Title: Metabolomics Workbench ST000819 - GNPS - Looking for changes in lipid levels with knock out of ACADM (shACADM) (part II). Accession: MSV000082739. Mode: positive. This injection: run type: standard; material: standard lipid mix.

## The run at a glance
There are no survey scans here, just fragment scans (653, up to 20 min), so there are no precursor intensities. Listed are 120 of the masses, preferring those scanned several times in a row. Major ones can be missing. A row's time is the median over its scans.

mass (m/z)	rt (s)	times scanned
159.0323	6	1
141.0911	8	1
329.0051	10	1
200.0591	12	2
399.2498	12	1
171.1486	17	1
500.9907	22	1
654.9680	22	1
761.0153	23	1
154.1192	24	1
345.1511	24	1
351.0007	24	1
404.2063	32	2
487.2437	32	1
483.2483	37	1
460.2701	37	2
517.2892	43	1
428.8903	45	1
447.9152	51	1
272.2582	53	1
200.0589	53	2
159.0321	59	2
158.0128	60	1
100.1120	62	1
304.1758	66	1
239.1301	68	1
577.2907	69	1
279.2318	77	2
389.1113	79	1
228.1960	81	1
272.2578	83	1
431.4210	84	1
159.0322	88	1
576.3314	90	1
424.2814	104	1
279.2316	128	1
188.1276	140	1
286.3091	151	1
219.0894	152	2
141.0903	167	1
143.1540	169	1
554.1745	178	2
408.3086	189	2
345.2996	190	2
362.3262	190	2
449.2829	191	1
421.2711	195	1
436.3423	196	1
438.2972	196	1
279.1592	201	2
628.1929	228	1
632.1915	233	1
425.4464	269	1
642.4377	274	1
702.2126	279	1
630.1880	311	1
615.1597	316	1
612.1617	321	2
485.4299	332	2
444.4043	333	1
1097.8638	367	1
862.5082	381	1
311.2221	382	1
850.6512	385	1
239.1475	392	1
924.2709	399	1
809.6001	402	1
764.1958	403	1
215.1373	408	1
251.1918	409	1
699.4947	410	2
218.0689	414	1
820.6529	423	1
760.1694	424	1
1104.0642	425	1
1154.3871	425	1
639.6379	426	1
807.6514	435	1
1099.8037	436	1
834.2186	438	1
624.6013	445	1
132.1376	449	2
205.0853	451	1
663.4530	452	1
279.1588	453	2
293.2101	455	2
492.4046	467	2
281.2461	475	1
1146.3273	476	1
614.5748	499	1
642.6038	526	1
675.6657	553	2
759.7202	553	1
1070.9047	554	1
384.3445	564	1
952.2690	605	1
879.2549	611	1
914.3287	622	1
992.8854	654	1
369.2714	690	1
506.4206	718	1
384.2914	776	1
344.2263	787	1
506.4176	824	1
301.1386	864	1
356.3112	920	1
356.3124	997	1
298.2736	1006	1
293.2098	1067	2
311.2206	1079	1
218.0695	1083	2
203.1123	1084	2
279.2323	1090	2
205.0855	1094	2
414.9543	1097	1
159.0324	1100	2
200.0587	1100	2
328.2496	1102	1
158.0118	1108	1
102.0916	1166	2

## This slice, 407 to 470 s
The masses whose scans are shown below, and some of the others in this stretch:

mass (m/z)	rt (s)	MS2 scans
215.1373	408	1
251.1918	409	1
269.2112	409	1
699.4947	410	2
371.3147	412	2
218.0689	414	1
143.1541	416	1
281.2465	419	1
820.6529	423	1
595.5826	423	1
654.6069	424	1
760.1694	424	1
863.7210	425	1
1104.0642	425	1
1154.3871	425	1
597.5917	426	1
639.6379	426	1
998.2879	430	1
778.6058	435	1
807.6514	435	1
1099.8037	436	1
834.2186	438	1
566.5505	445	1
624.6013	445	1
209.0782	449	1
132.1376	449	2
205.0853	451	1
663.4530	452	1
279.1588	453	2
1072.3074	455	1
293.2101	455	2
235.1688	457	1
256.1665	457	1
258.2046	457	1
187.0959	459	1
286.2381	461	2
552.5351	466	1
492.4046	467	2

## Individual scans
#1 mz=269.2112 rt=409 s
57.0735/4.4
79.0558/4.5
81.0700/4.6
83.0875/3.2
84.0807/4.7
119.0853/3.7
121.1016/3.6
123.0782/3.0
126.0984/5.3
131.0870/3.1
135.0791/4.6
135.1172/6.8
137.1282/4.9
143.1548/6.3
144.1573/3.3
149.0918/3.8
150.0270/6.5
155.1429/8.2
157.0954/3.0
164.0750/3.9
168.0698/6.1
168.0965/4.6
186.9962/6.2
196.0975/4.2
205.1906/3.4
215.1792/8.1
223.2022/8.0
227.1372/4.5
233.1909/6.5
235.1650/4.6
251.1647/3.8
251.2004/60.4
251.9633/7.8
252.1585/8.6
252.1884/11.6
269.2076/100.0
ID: Losses from the precursor: H2O to 251.2004, 2 H2O to 233.1909, 3 H2O to 215.1792. Low-mass fragments fit 135.1172 C10H15+, 121.1016 C9H13+, 81.0700 C6H9+. Ranked ion formulas (unconfirmed): C16H29O3+ 0.89. The first would be C16H28O3 as [M+H]+.

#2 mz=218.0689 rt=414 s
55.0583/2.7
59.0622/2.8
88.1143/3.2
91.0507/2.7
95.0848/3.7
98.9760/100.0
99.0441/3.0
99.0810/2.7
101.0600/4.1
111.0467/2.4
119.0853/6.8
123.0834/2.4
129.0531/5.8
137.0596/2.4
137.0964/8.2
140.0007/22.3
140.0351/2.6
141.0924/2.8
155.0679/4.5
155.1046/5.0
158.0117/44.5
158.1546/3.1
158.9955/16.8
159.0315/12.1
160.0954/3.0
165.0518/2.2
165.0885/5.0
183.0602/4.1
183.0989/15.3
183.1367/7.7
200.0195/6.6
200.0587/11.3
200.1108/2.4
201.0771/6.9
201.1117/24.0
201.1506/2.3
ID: Likely calcium adduct ion: CaC7H16NO4+.

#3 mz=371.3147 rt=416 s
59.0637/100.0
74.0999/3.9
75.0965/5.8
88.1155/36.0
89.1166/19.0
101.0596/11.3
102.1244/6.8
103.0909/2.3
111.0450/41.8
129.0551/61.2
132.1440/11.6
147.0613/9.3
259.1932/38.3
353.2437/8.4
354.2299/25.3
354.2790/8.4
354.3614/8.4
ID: Ion formula probably C22H43O4+. The call may need more than this one scan.

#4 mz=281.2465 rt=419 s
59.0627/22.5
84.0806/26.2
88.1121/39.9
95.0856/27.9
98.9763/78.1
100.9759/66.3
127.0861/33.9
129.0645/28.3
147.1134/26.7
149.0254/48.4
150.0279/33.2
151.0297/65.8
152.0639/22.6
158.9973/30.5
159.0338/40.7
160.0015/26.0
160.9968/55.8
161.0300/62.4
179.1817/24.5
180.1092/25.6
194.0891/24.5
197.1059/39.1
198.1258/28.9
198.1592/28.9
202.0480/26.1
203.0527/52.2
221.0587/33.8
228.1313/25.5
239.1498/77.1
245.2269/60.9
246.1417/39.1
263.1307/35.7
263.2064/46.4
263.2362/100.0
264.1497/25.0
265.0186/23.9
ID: Losses from the precursor: H2O to 263.2362. Low-mass fragments fit 95.0856 C7H11+, 88.1121 C5H14N+.

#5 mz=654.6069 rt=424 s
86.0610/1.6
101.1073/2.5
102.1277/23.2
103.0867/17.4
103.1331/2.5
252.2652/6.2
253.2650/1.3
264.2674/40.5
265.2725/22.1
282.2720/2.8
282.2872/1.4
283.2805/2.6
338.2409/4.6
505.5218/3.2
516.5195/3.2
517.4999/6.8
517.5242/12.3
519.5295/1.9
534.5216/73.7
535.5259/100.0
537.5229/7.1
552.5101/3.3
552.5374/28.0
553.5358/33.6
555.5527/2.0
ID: Low-mass fragments fit 103.0867 C4H11N2O+, 102.1277 C6H16N+.

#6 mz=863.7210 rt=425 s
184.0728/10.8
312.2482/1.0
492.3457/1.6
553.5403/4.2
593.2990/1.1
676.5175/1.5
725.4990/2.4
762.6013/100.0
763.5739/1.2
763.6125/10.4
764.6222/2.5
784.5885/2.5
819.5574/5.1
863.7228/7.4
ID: Ion formula probably C48H100N2O8P+. Likely class: Glycerophospholipids.

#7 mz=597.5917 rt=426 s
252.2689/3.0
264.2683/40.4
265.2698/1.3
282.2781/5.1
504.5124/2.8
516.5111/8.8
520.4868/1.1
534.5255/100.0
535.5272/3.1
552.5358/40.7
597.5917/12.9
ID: Likely inorganic or metal-containing ion.

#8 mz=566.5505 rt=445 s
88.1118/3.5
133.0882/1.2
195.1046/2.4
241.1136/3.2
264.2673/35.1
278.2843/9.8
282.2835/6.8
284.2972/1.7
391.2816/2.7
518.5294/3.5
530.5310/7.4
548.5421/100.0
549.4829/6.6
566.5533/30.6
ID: [M+H]+ of C36H71NO3. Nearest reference: Cer 18:1;O2/18:0; the fit is partial. Double-bond positions are not determined. (ceramide)

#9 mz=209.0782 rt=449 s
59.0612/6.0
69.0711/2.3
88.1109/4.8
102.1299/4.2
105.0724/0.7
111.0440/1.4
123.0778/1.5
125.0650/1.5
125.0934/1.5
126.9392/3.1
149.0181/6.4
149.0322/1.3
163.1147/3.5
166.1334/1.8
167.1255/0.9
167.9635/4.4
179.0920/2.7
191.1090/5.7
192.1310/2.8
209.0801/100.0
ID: Losses from the precursor: C3H2O3 to 123.0778. Low-mass fragments fit 59.0612 C2H7N2+.

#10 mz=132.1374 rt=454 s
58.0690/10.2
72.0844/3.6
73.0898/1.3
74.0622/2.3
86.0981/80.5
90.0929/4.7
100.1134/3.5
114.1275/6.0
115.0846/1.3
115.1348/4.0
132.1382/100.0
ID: Ion formula probably C7H18NO+. A better scan would help confirm this.

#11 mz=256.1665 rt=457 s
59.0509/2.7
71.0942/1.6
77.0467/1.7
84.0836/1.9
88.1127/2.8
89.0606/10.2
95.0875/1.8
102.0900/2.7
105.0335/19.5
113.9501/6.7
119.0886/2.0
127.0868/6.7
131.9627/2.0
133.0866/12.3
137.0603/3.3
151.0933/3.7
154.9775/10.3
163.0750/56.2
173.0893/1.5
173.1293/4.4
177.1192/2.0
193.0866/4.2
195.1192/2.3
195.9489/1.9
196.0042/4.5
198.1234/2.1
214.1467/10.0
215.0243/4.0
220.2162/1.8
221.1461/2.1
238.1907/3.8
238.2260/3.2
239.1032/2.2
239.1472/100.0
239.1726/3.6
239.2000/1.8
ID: Low-mass fragments fit 133.0866 C6H13O3+, 127.0868 C6H11N2O+.

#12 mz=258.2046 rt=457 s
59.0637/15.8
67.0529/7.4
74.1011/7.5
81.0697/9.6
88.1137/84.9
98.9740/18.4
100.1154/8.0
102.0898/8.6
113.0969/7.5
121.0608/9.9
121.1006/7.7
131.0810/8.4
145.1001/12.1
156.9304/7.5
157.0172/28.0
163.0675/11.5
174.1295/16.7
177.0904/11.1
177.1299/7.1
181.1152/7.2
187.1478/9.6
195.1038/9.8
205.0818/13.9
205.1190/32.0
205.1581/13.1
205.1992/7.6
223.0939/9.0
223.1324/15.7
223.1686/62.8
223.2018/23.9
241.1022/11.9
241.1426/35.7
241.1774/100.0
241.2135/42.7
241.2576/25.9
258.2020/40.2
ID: Losses from the precursor: NH3 to 241.1774. Low-mass fragments fit 81.0697 C6H9+.

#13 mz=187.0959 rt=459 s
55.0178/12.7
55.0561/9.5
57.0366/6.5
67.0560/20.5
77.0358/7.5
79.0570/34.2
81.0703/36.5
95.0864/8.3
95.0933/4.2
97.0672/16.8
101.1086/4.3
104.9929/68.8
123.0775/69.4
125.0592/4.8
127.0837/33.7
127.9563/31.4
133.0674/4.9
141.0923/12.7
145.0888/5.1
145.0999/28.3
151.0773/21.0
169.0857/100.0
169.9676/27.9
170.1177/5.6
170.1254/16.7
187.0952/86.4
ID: Losses from the precursor: H2O to 169.0857. Ion formula probably C9H15O4+. The call may need more than this one scan.

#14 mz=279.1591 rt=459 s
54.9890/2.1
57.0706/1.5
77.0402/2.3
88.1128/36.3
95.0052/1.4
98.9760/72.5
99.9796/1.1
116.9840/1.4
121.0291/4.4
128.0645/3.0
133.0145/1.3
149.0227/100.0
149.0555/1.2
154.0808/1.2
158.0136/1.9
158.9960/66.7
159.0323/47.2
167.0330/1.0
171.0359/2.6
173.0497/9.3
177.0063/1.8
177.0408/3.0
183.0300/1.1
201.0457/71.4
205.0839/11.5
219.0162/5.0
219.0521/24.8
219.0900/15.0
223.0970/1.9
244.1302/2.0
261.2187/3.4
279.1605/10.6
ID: Likely calcium adduct ion: CaC10H27N2O4+.

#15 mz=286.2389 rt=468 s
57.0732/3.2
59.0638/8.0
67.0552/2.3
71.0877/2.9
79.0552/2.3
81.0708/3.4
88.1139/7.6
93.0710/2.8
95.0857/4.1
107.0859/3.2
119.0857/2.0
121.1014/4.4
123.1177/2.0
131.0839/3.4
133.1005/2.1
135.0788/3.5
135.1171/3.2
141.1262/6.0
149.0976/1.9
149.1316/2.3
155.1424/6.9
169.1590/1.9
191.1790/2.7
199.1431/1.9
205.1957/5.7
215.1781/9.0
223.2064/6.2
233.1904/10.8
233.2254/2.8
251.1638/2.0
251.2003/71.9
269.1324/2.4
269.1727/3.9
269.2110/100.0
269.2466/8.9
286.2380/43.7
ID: Losses from the precursor: NH3 to 269.2110. Ion formula probably C16H32NO3+.

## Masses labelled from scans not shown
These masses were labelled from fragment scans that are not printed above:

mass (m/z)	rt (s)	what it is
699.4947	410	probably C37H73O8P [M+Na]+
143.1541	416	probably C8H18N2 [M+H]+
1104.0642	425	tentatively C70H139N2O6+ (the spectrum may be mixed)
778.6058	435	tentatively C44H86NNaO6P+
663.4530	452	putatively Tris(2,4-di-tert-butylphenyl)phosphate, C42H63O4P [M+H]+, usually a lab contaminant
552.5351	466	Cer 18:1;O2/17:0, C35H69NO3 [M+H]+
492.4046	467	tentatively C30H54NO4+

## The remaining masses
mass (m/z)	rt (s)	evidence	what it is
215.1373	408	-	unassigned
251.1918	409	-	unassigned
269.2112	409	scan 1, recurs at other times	unassigned (perhaps background, or a peak's tail)
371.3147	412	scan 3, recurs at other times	tentatively C22H43O4+ (perhaps background, or a peak's tail)
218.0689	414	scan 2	probably a calcium adduct ion
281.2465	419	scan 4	unassigned
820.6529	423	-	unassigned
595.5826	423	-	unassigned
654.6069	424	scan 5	unassigned
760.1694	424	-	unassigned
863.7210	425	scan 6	tentatively C48H100N2O8P+
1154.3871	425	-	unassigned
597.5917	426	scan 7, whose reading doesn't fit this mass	unassigned
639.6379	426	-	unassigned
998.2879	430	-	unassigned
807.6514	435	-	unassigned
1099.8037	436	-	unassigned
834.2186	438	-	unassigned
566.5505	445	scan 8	tentatively Cer 18:1;O2/18:0 or an isomer, C36H71NO3 [M+H]+
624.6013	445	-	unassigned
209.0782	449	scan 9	unassigned
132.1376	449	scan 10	tentatively C7H18NO+
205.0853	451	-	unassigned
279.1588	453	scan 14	probably a calcium adduct ion
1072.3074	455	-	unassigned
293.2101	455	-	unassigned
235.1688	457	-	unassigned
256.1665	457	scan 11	unassigned
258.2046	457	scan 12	unassigned
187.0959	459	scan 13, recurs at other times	tentatively C9H15O4+ (perhaps background, or a peak's tail)
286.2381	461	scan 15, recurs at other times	tentatively C16H32NO3+ (perhaps background, or a peak's tail)